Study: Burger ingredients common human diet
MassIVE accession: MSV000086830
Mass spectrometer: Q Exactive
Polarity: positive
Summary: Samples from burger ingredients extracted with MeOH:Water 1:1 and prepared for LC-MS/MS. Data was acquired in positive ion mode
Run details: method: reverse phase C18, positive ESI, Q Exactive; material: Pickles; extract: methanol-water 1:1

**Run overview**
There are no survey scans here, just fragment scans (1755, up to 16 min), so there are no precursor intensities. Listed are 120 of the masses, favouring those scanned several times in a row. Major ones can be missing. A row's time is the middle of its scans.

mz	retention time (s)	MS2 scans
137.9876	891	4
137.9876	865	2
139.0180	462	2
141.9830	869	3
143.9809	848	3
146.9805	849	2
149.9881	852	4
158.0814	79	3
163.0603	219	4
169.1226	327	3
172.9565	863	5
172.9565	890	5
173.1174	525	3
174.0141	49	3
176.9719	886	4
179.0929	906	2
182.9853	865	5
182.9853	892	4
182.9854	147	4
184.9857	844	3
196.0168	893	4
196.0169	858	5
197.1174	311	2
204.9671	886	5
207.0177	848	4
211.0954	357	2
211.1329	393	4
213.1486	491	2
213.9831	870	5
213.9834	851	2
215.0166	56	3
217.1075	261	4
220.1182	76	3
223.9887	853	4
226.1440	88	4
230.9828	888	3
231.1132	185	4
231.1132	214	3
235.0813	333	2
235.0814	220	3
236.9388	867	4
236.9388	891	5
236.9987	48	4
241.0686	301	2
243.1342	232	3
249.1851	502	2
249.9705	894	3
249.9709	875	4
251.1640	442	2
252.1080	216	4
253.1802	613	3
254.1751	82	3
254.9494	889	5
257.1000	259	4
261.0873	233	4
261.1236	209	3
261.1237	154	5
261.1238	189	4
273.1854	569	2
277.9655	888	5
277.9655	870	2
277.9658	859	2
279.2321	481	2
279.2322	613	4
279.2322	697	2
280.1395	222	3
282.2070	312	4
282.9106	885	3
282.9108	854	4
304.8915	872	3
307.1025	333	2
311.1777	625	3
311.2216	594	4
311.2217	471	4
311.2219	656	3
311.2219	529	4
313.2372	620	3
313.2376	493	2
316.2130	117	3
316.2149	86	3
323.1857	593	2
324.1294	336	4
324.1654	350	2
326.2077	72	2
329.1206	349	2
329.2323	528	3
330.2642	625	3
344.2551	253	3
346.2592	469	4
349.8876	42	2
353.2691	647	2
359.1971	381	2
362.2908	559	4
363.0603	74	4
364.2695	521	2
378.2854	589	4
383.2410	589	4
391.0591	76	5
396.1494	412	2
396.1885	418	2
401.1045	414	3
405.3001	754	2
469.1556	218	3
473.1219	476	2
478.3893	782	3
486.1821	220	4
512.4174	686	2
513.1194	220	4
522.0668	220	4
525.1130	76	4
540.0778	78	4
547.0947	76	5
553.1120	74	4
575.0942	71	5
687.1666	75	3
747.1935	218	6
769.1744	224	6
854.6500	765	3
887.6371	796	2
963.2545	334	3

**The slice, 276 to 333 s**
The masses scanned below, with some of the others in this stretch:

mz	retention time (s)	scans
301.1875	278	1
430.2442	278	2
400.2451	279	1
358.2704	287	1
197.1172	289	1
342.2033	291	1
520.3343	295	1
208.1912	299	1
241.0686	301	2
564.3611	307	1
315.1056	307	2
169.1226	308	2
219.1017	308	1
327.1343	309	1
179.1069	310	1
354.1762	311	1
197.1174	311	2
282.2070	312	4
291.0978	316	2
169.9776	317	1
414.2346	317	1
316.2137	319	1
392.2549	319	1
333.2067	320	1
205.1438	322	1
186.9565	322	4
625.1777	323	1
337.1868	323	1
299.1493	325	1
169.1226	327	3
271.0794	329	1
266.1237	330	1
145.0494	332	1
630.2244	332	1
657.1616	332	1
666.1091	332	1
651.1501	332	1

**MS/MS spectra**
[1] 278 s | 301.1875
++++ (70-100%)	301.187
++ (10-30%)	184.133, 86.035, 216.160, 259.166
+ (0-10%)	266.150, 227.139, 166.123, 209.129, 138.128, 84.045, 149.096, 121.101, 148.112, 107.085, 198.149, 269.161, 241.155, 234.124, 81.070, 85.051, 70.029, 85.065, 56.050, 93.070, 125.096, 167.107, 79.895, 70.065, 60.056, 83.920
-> Tentative formulas, best first: C13H25N4O4+, score 0.63. Top candidate: [M+H]+ of C13H24N4O4. Assuming C13H25N4O4+: peaks explained: 269.161 C12H21N4O3+, 266.150 C13H20N3O3+, 259.166 C12H23N2O4+, 241.155 C12H21N2O3+, 234.124 C12H16N3O2+, 227.139 C11H19N2O3+, 216.160 C11H22NO3+, 209.129 C11H17N2O2+, 198.149 C11H20NO2+, 184.133 C10H18NO2+, 166.123 C10H16NO+, 149.096 C10H13O+, 148.112 C10H14N+, 138.128 C9H16N+, 121.101 C9H13+, 107.085 C8H11+, 84.045 C4H6NO+, 81.070 C6H9+. Losses from the precursor: H2O + NH3 to 266.150.

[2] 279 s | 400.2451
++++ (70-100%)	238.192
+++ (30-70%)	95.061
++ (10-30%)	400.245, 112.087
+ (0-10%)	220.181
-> Likely formula C19H33N3O6 ([M+H]+, ion C19H34N3O6+).
Ranked candidates for C19H33N3O6 [M+H]+:
  0.18 CCCCCCCC(=O)NCCc1cncn1C1OC(CO)C(O)C(O)C1O (in silico)
  0.82 not listed
Annotated peaks:
  95.061 = C5H7N2+
  112.087 = C5H10N3+
  220.181 = C13H22N3+
  238.192 = C13H24N3O+
  400.245 = precursor

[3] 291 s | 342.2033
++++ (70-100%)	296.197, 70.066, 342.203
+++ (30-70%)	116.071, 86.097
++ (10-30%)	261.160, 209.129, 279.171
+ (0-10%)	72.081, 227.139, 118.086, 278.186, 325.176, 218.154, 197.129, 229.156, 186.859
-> Ion formula C16H28N3O5+; adduct and structure open.
Annotated peaks:
  70.066 = C4H8N+
  72.081 = C4H10N+
  86.097 = C5H12N+
  116.071 = C5H10NO2+
  118.086 = C5H12NO2+
  197.129 = C10H17N2O2+
  209.129 = C11H17N2O2+
  218.154 = C14H20NO+
  227.139 = C11H19N2O3+
  261.160 = C15H21N2O2+
  278.186 = C15H24N3O2+
  279.171 = C15H23N2O3+
  296.197 = C15H26N3O3+
  325.176 = C16H25N2O5+
  342.203 = precursor

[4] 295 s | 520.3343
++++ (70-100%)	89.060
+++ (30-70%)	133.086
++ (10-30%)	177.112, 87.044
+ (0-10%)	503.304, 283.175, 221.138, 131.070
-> undecaethylene glycol, C22H46O12, [M+NH4]+, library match (level 2). SMILES OCCOCCOCCOCCOCCOCCOCCOCCOCCOCCOCCO Regioisomers cannot be ruled out by MS2. Class: Organic oxygen compounds > Organooxygen compounds.
Annotated peaks:
  87.044 = C4H7O2+
  89.060 = C4H9O2+ from *CCOCCO
  131.070 = C6H11O3+
  133.086 = C6H13O3+ from *CCOCCOCCO
  177.112 = C8H17O4+ from *CCOCCOCCOCCO
  221.138 = C10H21O5+ from *CCOCCOCCOCCOCCO

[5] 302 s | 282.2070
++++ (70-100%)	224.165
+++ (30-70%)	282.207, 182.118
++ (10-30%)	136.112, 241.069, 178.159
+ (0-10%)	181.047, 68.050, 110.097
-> Likely formula C16H27NO3 ([M+H]+, ion C16H28NO3+). A better scan would help confirm this.
Annotated peaks:
  136.112 = C9H14N+
  178.159 = C12H20N+
  182.118 = C10H16NO2+
  224.165 = C13H22NO2+
  282.207 = precursor

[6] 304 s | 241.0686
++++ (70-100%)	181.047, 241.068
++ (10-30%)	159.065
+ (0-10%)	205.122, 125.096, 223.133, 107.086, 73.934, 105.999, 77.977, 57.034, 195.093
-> triacetin, CC(=O)OCC(COC(C)=O)OC(C)=O; C9H14O6, [M+Na]+. No standard was run. Likely class: Glycerolipids.
Ranked candidates for C9H14O6 [M+Na]+:
  0.92 triacetin, CC(=O)OCC(COC(C)=O)OC(C)=O
  0.08 not listed
Annotated peaks:
  159.065 = C7H11O4+
  181.047 = C7H10NaO4+
  241.068 = precursor

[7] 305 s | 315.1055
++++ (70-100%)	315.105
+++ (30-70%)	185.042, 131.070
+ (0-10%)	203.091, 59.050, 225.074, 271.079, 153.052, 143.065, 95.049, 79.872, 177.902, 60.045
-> Likely formula C12H20O8 ([M+Na]+, ion C12H20NaO8+).
Annotated peaks:
  59.050 = C3H7O+
  131.070 = C6H11O3+
  153.052 = C6H10NaO3+
  185.042 = C6H10NaO5+
  203.091 = C9H15O5+
  225.074 = C9H14NaO5+
  271.079 = C10H16NaO7+
  315.105 = precursor

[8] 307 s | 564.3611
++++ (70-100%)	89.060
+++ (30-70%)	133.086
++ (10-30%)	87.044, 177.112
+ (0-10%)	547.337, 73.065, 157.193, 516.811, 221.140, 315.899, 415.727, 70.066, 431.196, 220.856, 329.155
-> [M+NH4]+ of C24H50O13. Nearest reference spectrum dodecaethylene glycol, OCCOCCOCCOCCOCCOCCOCCOCCOCCOCCOCCOCCO; the fit is partial, so an isomer is as likely.
Annotated peaks:
  73.065 = C4H9O+
  87.044 = C4H7O2+
  89.060 = C4H9O2+
  133.086 = C6H13O3+
  177.112 = C8H17O4+
  221.140 = C10H21O5+

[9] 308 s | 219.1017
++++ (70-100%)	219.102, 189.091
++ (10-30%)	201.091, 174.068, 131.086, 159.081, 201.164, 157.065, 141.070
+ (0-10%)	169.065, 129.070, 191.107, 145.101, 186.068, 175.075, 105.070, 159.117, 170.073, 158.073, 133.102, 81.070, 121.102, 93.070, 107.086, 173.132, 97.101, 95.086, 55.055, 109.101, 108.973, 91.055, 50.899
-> Ion formula C13H15O3+; adduct and structure open.
Annotated peaks:
  105.070 = C8H9+
  129.070 = C10H9+
  131.086 = C10H11+
  133.102 = C10H13+
  141.070 = C11H9+
  145.101 = C11H13+
  157.065 = C11H9O+
  159.081 = C11H11O+
  169.065 = C12H9O+
  174.068 = C11H10O2+•
  175.075 = C11H11O2+
  189.091 = C12H13O2+
  191.107 = C12H15O2+
  201.091 = C13H13O2+
  219.102 = precursor

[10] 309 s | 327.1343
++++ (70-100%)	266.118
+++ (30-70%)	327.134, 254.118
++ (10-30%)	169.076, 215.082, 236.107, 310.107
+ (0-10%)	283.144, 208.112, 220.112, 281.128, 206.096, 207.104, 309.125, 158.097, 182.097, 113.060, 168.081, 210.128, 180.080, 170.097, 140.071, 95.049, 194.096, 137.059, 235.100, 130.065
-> C18H19N2O4+ fits the precursor's mass; [M+H]+ of C18H18N2O4. Structure not assigned.
Annotated peaks:
  158.097 = C11H12N+
  169.076 = C11H9N2+
  206.096 = C15H12N+
  208.112 = C15H14N+
  215.082 = C12H11N2O2+
  220.112 = C16H14N+
  236.107 = C16H14NO+
  254.118 = C16H16NO2+
  266.118 = C17H16NO2+
  281.128 = C17H17N2O2+
  283.144 = C17H19N2O2+
  309.125 = C18H17N2O3+
  310.107 = C18H16NO4+
  327.134 = precursor

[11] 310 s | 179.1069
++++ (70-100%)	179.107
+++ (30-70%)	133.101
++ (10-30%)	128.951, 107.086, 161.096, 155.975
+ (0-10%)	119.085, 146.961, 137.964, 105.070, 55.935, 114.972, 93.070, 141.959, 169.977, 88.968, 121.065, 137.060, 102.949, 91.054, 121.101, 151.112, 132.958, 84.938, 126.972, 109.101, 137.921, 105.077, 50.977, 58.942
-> Ion formula C11H15O2+; adduct and structure open. A better scan would help confirm this.
Ranked candidates:
  0.10 Loliolide, CC1(C)CC(O)CC2(C)OC(=O)C=C12 as [M+H-H2O]+
  0.03 4a,7-dimethyl-6,8a-dihydro-5H-chromen-2-one, CC1=CC2OC(=O)C=CC2(C)CC1 as [M+H]+
  0.87 not listed
Annotated peaks:
  91.054 = C7H7+
  93.070 = C7H9+
  105.070 = C8H9+
  107.086 = C8H11+
  109.101 = C8H13+
  119.085 = C9H11+
  121.065 = C8H9O+
  121.101 = C9H13+
  133.101 = C10H13+
  137.060 = C8H9O2+
  151.112 = C10H15O+
  161.096 = C11H13O+
  179.107 = precursor

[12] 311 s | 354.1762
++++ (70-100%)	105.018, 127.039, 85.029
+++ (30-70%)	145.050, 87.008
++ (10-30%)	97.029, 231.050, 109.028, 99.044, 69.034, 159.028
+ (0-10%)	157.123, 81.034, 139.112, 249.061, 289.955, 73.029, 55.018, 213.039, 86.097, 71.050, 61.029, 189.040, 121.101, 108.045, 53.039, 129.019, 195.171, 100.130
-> Likely formula C14H24O9 ([M+NH4]+, ion C14H28NO9+).
Ranked candidates for C14H24O9 [M+NH4]+:
  0.07 CC(C)CCOC1OC(COC(=O)CC(=O)O)C(O)C(O)C1O (in silico)
  0.05 CCCCCOC1OC(COC(=O)CC(=O)O)C(O)C(O)C1O (in silico)
  0.88 not listed
Annotated peaks:
  55.018 = C3H3O+
  69.034 = C4H5O+
  73.029 = C3H5O2+
  81.034 = C5H5O+
  85.029 = C4H5O2+
  87.008 = C3H3O3+
  97.029 = C5H5O2+
  99.044 = C5H7O2+
  105.018 = C3H5O4+
  109.028 = C6H5O2+
  127.039 = C6H7O3+
  139.112 = C9H15O+
  145.050 = C6H9O4+
  157.123 = C9H17O2+
  159.028 = C6H7O5+

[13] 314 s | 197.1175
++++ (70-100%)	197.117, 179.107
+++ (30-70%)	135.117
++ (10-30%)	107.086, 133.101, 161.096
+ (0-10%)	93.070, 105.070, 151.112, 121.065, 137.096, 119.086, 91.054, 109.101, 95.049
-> Level 2: Loliolide | C11H16O3 | [M+H]+ | CC1(C)CC(O)CC2(C)OC(=O)C=C12.
Annotated peaks:
  91.054 = C7H7+
  93.070 = C7H9+
  95.049 = C6H7O+
  105.070 = C8H9+
  107.086 = C8H11+
  109.101 = C8H13+
  119.086 = C9H11+
  121.065 = C8H9O+
  133.101 = C10H13+
  135.117 = C10H15+
  137.096 = C9H13O+
  151.112 = C10H15O+
  161.096 = C11H13O+
  179.107 = C11H15O2+
  197.117 = precursor

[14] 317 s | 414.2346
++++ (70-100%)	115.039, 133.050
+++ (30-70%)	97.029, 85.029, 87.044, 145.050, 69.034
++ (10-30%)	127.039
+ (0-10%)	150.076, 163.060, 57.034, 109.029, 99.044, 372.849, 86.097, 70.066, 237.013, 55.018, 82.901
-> Tentatively hexyl 6-O-pentopyranosylhexopyranoside, CCCCCCOC1OC(COC2OCC(O)C(O)C2O)C(O)C(O)C1O or a related isomer (C17H32O10, [M+NH4]+). Likely class: Fatty Acyls.
Ranked candidates for C17H32O10 [M+NH4]+:
  0.42 hexyl 6-O-pentopyranosylhexopyranoside, CCCCCCOC1OC(COC2OCC(O)C(O)C2O)C(O)C(O)C1O
  0.09 1-Hexanol arabinosylglucoside, CCCCCCOC1OC(COC2OC(CO)C(O)C2O)C(O)C(O)C1O
  0.49 not listed
Annotated peaks:
  57.034 = C3H5O+
  69.034 = C4H5O+
  85.029 = C4H5O2+
  87.044 = C4H7O2+
  97.029 = C5H5O2+
  109.029 = C6H5O2+
  115.039 = C5H7O3+
  127.039 = C6H7O3+
  133.050 = C5H9O4+
  145.050 = C6H9O4+
  150.076 = C5H12NO4+
  163.060 = C6H11O5+

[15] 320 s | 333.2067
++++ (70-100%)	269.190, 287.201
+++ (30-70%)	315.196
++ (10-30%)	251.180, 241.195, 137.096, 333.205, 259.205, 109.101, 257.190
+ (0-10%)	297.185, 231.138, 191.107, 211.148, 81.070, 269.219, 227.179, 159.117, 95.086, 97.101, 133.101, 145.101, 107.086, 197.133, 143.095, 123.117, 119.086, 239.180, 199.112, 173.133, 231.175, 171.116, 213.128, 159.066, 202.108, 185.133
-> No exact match. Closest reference: a known compound, C=CC1(C)CC(O)C2(CCC3C(C)(C(=O)O)CCCC3(C)C2=O)C1 ([M+H]+ 335.2217), shifted by -2.0157 (-H2). Formula C20H28O4, [M+H]+. Treat the relationship as a lead only.
Annotated peaks:
  107.086 = C8H11+
  109.101 = C8H13+
  119.086 = C9H11+
  123.117 = C9H15+
  133.101 = C10H13+
  137.096 = C9H13O+
  145.101 = C11H13+
  159.117 = C12H15+
  173.133 = C13H17+
  185.133 = C14H17+
  191.107 = C12H15O2+
  197.133 = C15H17+
  211.148 = C16H19+
  227.179 = C17H23+
  241.195 = C18H25+
  251.180 = C19H23+
  269.190 = C19H25O+
  287.201 = C19H27O2+
  297.185 = C20H25O2+
  315.196 = C20H27O3+
  333.205 = precursor

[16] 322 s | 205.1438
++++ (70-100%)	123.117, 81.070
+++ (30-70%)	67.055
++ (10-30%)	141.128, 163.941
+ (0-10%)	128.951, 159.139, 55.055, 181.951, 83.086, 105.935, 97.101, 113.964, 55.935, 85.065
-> Likely formula C10H20O4 ([M+H]+, ion C10H21O4+).
Ranked candidates for C10H20O4 [M+H]+:
  0.15 2,10-dihydroxydecanoic acid, O=C(O)C(O)CCCCCCCCO
  0.85 not listed
Annotated peaks:
  55.055 = C4H7+
  67.055 = C5H7+
  81.070 = C6H9+
  123.117 = C9H15+
  141.128 = C9H17O+
  159.139 = C9H19O2+

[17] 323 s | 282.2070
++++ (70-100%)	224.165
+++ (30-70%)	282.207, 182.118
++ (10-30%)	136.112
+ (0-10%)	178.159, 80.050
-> Tentative formulas, best first: C16H28NO3+, score 0.87. Top candidate: [M+H]+ of C16H27NO3. Assuming C16H28NO3+: assigned ions: 224.165 C13H22NO2+, 182.118 C10H16NO2+, 178.159 C12H20N+, 136.112 C9H14N+, 80.050 C5H6N+.

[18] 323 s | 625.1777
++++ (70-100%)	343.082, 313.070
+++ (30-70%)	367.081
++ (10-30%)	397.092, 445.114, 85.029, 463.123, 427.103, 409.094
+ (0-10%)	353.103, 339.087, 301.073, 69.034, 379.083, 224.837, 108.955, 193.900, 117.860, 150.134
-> Ion formula C28H33O16+; adduct and structure open. Likely class: Flavonoids.
Annotated peaks:
  69.034 = C4H5O+
  85.029 = C4H5O2+
  313.070 = C17H13O6+
  339.087 = C19H15O6+
  343.082 = C18H15O7+
  353.103 = C20H17O6+
  367.081 = C20H15O7+
  397.092 = C21H17O8+
  427.103 = C22H19O9+
  445.114 = C22H21O10+
  463.123 = C22H23O11+

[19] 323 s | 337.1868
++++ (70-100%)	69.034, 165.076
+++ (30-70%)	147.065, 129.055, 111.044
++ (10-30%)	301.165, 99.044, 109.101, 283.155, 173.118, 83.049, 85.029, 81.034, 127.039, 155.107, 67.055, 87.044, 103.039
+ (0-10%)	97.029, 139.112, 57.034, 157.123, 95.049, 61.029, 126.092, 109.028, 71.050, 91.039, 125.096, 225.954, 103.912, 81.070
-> Tentative composition C15H29O8+.
Annotated peaks:
  57.034 = C3H5O+
  61.029 = C2H5O2+
  67.055 = C5H7+
  69.034 = C4H5O+
  81.034 = C5H5O+
  83.049 = C5H7O+
  85.029 = C4H5O2+
  87.044 = C4H7O2+
  95.049 = C6H7O+
  97.029 = C5H5O2+
  99.044 = C5H7O2+
  103.039 = C4H7O3+
  109.028 = C6H5O2+
  109.101 = C8H13+
  111.044 = C6H7O2+
  127.039 = C6H7O3+
  129.055 = C6H9O3+
  139.112 = C9H15O+
  147.065 = C6H11O4+
  155.107 = C9H15O2+
  157.123 = C9H17O2+
  165.076 = C6H13O5+
  173.118 = C9H17O3+
  283.155 = C15H23O5+
  301.165 = C15H25O6+

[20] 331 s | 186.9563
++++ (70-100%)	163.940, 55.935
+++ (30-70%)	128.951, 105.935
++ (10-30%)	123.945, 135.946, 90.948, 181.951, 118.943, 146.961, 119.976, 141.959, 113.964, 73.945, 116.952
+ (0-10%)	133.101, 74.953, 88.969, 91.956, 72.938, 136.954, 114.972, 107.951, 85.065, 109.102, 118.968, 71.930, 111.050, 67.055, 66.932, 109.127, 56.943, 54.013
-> Likely inorganic or metal-containing ion.

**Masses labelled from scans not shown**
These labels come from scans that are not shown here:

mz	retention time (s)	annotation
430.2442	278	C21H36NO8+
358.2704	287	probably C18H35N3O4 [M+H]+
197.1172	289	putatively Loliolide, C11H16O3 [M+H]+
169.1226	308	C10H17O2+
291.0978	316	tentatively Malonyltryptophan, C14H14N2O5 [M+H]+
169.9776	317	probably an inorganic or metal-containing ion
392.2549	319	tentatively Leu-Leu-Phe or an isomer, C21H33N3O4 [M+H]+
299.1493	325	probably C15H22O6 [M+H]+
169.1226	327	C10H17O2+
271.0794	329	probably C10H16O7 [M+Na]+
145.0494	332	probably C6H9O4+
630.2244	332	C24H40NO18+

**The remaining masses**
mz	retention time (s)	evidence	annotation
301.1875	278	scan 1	unassigned
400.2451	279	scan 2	probably C19H33N3O6 [M+H]+
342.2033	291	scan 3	C16H28N3O5+
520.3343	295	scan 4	putatively undecaethylene glycol, C22H46O12 [M+NH4]+, usually a lab contaminant
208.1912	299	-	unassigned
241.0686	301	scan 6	triacetin, C9H14O6 [M+Na]+
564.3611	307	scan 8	tentatively dodecaethylene glycol or an isomer, C24H50O13 [M+NH4]+, usually a lab contaminant
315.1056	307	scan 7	probably C12H20O8 [M+Na]+
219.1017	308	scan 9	C13H15O3+
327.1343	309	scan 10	probably C18H18N2O4 [M+H]+
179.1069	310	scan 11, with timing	probably [M+H-H2O]+ of the molecule that gives 197.1174 (putatively Loliolide)
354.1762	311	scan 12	probably C14H24O9 [M+NH4]+
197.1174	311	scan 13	putatively Loliolide, C11H16O3 [M+H]+
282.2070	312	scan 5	probably C16H27NO3 [M+H]+
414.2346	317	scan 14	tentatively hexyl 6-O-pentopyranosylhexopyranoside or an isomer, C17H32O10 [M+NH4]+
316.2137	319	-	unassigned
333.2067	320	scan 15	probably C20H28O4 [M+H]+
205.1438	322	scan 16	probably C10H20O4 [M+H]+
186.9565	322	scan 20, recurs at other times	probably an inorganic or metal-containing ion (perhaps background, or a peak's tail)
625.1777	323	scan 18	C28H33O16+
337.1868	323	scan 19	tentatively C15H29O8+
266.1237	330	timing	probably [M+NH4]+ of the molecule that gives 271.0794 (C10H16O7)
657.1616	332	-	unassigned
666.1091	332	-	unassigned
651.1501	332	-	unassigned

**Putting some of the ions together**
- At 311 s, 2 masses probably come from one molecule, putatively Loliolide (C11H16O3): 197.1174 [M+H]+ and 179.1069 [M+H-H2O]+.
- At 329 s, 2 masses probably come from one molecule, C10H16O7: 271.0794 [M+Na]+ and 266.1237 [M+NH4]+.